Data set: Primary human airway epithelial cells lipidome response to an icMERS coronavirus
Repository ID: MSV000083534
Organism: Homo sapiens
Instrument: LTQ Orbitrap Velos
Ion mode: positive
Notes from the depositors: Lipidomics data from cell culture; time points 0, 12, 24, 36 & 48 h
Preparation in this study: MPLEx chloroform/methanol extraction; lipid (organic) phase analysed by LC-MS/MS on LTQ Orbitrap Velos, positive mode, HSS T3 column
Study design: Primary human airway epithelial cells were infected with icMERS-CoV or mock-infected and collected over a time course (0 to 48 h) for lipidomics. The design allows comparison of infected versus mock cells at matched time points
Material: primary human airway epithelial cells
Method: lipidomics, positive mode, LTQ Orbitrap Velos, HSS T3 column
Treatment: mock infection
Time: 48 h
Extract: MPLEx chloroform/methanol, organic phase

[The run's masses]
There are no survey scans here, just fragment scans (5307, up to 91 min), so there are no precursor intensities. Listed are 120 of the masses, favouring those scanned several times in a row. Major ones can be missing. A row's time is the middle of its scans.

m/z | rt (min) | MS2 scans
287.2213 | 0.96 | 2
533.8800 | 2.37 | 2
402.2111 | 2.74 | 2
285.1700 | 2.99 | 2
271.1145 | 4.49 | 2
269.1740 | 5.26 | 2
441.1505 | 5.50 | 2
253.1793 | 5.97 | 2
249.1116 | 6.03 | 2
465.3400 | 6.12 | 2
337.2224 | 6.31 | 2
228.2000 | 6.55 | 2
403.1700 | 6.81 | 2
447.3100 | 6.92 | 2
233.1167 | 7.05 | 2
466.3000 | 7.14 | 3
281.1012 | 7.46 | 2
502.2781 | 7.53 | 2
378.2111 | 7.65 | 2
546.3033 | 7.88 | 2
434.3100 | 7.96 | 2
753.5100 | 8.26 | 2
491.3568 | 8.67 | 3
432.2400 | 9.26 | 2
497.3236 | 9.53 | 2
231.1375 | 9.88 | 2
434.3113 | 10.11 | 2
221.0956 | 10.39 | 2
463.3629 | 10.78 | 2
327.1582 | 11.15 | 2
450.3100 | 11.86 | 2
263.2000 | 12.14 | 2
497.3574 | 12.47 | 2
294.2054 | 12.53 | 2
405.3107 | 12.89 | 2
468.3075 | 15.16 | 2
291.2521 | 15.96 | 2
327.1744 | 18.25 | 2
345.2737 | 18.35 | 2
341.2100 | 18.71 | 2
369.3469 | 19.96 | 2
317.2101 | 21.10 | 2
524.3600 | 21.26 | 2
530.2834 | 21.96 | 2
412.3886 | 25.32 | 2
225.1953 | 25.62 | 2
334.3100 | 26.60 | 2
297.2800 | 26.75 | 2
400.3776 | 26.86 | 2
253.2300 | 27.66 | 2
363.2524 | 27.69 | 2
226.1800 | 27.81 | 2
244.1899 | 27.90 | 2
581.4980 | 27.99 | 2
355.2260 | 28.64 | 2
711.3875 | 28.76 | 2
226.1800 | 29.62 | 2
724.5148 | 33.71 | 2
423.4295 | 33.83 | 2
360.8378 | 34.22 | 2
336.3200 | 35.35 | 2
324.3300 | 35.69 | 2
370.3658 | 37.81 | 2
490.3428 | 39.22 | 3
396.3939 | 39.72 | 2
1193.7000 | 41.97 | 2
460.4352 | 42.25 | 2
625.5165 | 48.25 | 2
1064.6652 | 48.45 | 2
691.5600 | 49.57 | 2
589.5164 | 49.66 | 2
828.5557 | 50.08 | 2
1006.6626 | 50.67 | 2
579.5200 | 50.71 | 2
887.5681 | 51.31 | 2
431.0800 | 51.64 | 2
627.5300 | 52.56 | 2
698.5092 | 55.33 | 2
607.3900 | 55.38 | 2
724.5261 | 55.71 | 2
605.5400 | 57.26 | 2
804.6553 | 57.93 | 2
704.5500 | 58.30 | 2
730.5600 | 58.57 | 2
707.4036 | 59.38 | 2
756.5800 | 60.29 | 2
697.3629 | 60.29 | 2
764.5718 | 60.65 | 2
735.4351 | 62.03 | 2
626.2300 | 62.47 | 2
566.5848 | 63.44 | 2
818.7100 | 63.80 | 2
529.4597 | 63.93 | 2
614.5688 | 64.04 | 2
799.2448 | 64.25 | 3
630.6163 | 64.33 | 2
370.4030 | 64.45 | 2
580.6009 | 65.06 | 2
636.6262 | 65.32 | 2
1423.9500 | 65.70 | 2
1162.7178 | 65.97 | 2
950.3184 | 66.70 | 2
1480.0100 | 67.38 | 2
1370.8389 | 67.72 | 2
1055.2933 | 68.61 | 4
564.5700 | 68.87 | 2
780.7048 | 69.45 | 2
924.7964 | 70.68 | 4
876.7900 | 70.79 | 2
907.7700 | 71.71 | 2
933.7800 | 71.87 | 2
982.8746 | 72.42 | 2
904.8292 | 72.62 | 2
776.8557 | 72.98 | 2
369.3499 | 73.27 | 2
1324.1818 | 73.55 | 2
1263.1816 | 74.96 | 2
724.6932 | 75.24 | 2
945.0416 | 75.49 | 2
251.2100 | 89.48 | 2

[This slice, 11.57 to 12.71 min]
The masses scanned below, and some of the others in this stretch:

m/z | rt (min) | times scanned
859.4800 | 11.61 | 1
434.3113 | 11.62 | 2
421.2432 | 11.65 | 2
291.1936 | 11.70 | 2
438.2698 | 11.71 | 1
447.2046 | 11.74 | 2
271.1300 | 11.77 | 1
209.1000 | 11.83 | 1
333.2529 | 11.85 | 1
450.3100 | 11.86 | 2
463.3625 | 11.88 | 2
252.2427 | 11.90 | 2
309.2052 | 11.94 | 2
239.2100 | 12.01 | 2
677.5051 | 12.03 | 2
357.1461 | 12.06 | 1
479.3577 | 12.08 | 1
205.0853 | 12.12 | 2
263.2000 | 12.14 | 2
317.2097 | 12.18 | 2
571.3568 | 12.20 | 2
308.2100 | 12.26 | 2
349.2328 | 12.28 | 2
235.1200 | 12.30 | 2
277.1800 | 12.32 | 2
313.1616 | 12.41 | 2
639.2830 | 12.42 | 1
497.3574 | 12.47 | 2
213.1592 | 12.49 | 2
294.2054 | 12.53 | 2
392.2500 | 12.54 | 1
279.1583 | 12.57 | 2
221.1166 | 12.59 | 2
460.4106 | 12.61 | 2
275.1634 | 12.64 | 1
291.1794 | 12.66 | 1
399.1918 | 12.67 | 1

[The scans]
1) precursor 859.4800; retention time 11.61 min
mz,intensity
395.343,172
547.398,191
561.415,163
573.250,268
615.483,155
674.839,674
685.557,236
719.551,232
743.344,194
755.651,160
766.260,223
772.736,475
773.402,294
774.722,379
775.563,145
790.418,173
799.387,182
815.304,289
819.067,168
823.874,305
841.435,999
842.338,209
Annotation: Tentative composition C42H71N2O16+. This ion alone may not settle the call. Some main peaks are unassigned, so the spectrum may be mixed.

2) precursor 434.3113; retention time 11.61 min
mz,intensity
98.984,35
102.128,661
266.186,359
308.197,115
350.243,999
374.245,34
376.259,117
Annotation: Tentative composition C22H44NO7+. This ion alone may not settle the call. (p = 0.60).
Peak assignments: m/z 102.128 C6H16N+; m/z 350.243 C21H34O4+•

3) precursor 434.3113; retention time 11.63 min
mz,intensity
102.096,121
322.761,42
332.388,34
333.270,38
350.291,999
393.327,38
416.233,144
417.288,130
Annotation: Tentative composition C22H44NO7+. This ion alone may not settle the call. (p = 0.59).
Peak assignments: m/z 350.291 C18H40NO5+ (loss of C4H4O2)

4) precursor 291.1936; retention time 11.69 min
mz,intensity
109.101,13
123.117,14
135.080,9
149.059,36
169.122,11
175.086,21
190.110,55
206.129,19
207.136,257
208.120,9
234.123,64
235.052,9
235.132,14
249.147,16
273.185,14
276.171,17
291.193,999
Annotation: Tentative composition C18H27O3+. The call may need more than this one scan.

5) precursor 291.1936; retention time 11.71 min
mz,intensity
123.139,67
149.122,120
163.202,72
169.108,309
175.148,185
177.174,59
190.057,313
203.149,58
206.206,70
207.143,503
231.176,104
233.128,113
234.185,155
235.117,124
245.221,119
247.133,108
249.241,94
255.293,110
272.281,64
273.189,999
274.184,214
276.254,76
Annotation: Tentative composition C18H27O3+. Some main peaks are unassigned, so the spectrum may be mixed.

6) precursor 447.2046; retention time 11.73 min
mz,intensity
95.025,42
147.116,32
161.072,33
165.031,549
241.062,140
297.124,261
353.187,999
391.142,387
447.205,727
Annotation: Neutral losses: C4H8 to 391.142. Candidate ion formulas, none certain: C21H37O6P2+ 0.37.

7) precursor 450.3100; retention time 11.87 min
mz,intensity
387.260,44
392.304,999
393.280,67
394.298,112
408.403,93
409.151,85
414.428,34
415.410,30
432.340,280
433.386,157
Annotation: Candidate ion formulas, none certain: C28H40N3O2+ 0.10.

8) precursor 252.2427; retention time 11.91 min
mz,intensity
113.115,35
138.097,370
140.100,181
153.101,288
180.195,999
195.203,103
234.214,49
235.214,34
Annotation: The ion is C15H30N3+. This scan alone may not settle the call. Some main peaks are unassigned, so the spectrum may be mixed.

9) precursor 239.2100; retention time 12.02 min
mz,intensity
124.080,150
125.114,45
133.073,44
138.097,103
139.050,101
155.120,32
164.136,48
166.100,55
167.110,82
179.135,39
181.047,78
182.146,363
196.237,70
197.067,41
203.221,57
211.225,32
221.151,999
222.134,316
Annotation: The ion is C14H27N2O+. This scan alone may not settle the call. Some main peaks are unassigned, so the spectrum may be mixed.

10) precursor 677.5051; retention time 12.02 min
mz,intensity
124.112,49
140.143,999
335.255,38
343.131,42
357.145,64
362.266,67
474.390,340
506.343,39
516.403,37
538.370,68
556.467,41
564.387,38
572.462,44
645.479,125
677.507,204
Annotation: Neutral losses: CH4O to 645.479. Low-mass fragments fit 140.143 C9H18N+. Candidate ion formulas, none certain: C37H70N2NaO7+ 0.09.

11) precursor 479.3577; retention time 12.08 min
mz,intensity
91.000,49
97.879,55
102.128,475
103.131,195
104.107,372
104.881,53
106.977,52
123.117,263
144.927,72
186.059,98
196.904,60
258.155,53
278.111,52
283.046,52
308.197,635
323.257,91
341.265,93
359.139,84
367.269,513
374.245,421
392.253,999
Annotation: Low-mass fragments fit 123.117 C9H15+, 104.107 C5H14NO+, 102.128 C6H16N+. Candidate ion formulas, none certain: C26H47N4O4+ 0.30.

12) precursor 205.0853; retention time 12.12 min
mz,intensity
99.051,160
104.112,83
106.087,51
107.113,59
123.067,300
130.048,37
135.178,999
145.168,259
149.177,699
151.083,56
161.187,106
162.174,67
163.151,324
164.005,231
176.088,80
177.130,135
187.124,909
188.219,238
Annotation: The ion is C12H13O3+. This scan alone may not settle the call. Some main peaks are unassigned, so the spectrum may be mixed.

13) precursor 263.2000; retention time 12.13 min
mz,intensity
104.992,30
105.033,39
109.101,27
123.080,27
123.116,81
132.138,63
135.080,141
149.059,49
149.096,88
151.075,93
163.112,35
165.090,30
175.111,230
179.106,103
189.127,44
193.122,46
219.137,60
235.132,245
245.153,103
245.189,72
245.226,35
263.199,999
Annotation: Tentative composition C17H27O2+. (p = 0.89).
Peak assignments: m/z 105.033 C7H5O+; m/z 109.101 C8H13+; m/z 123.080 C8H11O+; m/z 123.116 C9H15+; m/z 135.080 C9H11O+; m/z 149.059 C9H9O2+; m/z 149.096 C10H13O+; m/z 151.075 C9H11O2+; m/z 163.112 C11H15O+; m/z 165.090 C10H13O2+ (loss of C7H14); m/z 175.111 C12H15O+ (loss of C5H12O); m/z 179.106 C11H15O2+ (loss of C6H12); m/z 189.127 C13H17O+ (loss of C4H10O); m/z 193.122 C12H17O2+ (loss of C5H10); m/z 219.137 C14H19O2+ (loss of C3H8); m/z 245.189 C17H25O+ (loss of H2O); m/z 263.199 precursor

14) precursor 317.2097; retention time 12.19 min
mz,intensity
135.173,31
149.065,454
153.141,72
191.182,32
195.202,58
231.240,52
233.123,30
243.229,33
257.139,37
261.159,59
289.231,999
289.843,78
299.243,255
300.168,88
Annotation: The ion is C20H29O3+. This scan alone may not settle the call. Some main peaks are unassigned, so the spectrum may be mixed.

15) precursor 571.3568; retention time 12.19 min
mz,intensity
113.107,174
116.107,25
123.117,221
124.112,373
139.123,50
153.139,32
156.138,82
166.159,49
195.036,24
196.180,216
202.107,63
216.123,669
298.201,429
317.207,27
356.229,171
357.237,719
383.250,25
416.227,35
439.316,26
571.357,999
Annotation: Low-mass fragments fit 166.159 C11H20N+, 139.123 C8H15N2+, 124.112 C8H14N+, 123.117 C9H15+, 113.107 C6H13N2+. Candidate ion formulas, none certain: C29H51N2O9+ 0.45.

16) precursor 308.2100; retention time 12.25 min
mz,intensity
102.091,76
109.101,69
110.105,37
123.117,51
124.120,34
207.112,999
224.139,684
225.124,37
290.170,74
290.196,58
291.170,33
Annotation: Low-mass fragments fit 123.117 C9H15+, 109.101 C8H13+, 102.091 C5H12NO+.

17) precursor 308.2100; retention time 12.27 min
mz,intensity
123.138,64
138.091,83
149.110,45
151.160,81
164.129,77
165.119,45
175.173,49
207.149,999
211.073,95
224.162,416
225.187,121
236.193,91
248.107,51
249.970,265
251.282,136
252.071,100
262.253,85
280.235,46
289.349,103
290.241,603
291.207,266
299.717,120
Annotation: No annotation.

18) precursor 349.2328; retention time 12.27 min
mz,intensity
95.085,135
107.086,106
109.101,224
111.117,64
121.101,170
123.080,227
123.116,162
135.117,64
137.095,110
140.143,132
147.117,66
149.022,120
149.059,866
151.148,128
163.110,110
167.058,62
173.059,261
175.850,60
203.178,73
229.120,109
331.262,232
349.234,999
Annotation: Low-mass fragments fit 151.148 C11H19+, 147.117 C11H15+, 140.143 C9H18N+, 135.117 C10H15+, 123.116 C9H15+, 121.101 C9H13+, 111.117 C8H15+, 109.101 C8H13+, 107.086 C8H11+, 95.085 C7H11+.

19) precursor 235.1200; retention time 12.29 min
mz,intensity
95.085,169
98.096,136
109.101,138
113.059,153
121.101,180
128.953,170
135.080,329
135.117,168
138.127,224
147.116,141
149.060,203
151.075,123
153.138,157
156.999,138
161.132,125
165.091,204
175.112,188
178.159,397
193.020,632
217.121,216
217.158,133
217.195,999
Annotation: Low-mass fragments fit 161.132 C12H17+, 153.138 C9H17N2+, 138.127 C9H16N+, 109.101 C8H13+, 98.096 C6H12N+, 95.085 C7H11+.

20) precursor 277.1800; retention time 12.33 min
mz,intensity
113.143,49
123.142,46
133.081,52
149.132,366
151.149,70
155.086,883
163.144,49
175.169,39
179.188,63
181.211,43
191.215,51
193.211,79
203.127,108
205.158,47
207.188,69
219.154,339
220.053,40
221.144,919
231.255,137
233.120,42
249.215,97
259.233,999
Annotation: The ion is C17H25O3+. This scan alone may not settle the call. Some main peaks are unassigned, so the spectrum may be mixed.

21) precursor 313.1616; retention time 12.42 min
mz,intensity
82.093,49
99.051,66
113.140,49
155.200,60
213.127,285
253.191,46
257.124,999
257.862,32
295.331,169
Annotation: Tentative composition C14H26NaO6+. This scan alone may not settle the call. Some main peaks are unassigned, so the spectrum may be mixed.

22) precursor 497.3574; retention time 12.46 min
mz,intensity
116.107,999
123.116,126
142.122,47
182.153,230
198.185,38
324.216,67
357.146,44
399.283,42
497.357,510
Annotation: Candidate ion formulas, none certain: C27H49N2O6+ 0.61. Under C27H49N2O6+: fragments: 399.283 C21H39N2O5+, 324.216 C18H30NO4+, 182.153 C11H20NO+, 142.122 C8H16NO+, 123.116 C9H15+, 116.107 C6H14NO+.

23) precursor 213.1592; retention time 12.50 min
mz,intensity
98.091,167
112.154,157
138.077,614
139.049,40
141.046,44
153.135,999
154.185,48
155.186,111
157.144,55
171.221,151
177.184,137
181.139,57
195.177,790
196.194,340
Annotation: Tentative composition C11H21N2O2+. Some main peaks are unassigned, so the spectrum may be mixed.

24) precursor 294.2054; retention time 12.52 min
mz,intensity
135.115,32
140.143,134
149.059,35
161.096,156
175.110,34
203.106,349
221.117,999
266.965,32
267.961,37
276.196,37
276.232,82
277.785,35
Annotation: Candidate ion formulas, none certain: C17H28NO3+ 0.93. Top candidate: [M+H]+ of C17H27NO3. Under C17H28NO3+: fragments: 221.117 C13H17O3+, 161.096 C11H13O+, 140.143 C9H18N+.

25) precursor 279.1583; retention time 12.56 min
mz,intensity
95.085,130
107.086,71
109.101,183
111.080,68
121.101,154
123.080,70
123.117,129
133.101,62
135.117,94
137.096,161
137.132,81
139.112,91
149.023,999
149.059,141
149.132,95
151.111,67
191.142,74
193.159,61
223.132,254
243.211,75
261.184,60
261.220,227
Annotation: Ion C16H23O4+, likely [M+H]+ of C16H22O4; structure open. (p = 1.00). Likely class: Benzene and substituted derivatives.
Peak assignments: m/z 95.085 C7H11+; m/z 107.086 C8H11+; m/z 109.101 C8H13+; m/z 111.080 C7H11O+; m/z 121.101 C9H13+; m/z 123.080 C8H11O+; m/z 123.117 C9H15+; m/z 133.101 C10H13+; m/z 135.117 C10H15+; m/z 137.096 C9H13O+; m/z 137.132 C10H17+; m/z 139.112 C9H15O+; m/z 149.023 C8H5O3+; m/z 149.059 C9H9O2+; m/z 149.132 C11H17+; m/z 151.111 C10H15O+; m/z 191.142 C13H19O+ (loss of C3H4O3); m/z 193.159 C13H21O+ (loss of C3H2O3); m/z 223.132 C13H19O3+ (loss of C3H4O)
Ranked candidates for C16H22O4 [M+H]+: Dibutyl phthalate, CCCCOC(=O)c1ccccc1C(=O)OCCCC 0.20; Diisobutyl phthalate, CC(C)COC(=O)c1ccccc1C(=O)OCC(C)C 0.09; MEHP, CCCCC(CC)COC(=O)c1ccccc1C(=O)O 0.09; Octyl hydrogen phthalate, CCCCCCCCOC(=O)c1ccccc1C(=O)O 0.05; di-sec-butyl phthalate, CCC(C)OC(=O)c1ccccc1C(=O)OC(C)CC 0.03; none of these 0.54

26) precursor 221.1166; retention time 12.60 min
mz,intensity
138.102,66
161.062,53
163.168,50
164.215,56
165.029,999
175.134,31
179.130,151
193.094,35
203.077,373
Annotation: The ion is C13H17O3+. This scan alone may not settle the call. Some main peaks are unassigned, so the spectrum may be mixed.

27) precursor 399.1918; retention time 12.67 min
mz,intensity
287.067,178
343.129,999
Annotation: Neutral losses: C4H8 to 343.129. Candidate ion formulas, none certain: C20H32O6P+ 0.59. Top candidate: [M+H]+ of C20H31O6P. Under C20H32O6P+: peaks explained: 343.129 C16H24O6P+, 287.067 C12H16O6P+.

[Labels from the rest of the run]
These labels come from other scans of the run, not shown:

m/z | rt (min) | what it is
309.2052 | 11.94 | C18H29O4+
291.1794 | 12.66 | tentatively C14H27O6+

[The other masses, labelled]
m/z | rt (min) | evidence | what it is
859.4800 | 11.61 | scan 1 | tentatively C42H71N2O16+ (the spectrum may be mixed)
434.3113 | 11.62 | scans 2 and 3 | tentatively C22H44NO7+
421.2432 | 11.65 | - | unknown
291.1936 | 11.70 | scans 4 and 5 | tentatively C18H27O3+
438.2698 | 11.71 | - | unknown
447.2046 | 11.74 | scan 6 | unknown
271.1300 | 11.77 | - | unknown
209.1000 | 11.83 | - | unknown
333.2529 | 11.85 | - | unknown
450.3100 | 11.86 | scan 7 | unknown
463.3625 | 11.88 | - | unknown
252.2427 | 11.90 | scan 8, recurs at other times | probably C15H30N3+ (the spectrum may be mixed) (perhaps background, or a peak's tail)
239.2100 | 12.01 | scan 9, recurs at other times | probably C14H27N2O+ (the spectrum may be mixed) (perhaps background, or a peak's tail)
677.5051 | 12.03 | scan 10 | unknown
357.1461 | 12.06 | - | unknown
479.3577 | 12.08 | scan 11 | unknown
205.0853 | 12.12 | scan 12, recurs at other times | probably C12H13O3+ (the spectrum may be mixed) (perhaps background, or a peak's tail)
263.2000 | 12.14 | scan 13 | tentatively C17H27O2+
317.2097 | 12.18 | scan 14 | probably C20H29O3+ (the spectrum may be mixed)
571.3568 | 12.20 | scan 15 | unknown
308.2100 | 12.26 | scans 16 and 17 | unknown
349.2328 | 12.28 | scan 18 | unknown
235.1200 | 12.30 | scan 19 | unknown
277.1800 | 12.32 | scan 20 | probably C17H25O3+ (the spectrum may be mixed)
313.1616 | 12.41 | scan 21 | tentatively C14H26NaO6+ (the spectrum may be mixed)
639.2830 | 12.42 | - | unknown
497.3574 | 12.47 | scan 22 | unknown
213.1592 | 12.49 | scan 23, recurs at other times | tentatively C11H21N2O2+ (the spectrum may be mixed) (perhaps background, or a peak's tail)
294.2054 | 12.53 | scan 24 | unknown
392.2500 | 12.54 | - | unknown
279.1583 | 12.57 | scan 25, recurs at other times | probably C16H22O4 [M+H]+ (perhaps background, or a peak's tail)
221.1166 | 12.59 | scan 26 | probably C13H17O3+ (the spectrum may be mixed)
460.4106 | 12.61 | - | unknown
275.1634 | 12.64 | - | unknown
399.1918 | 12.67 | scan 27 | unknown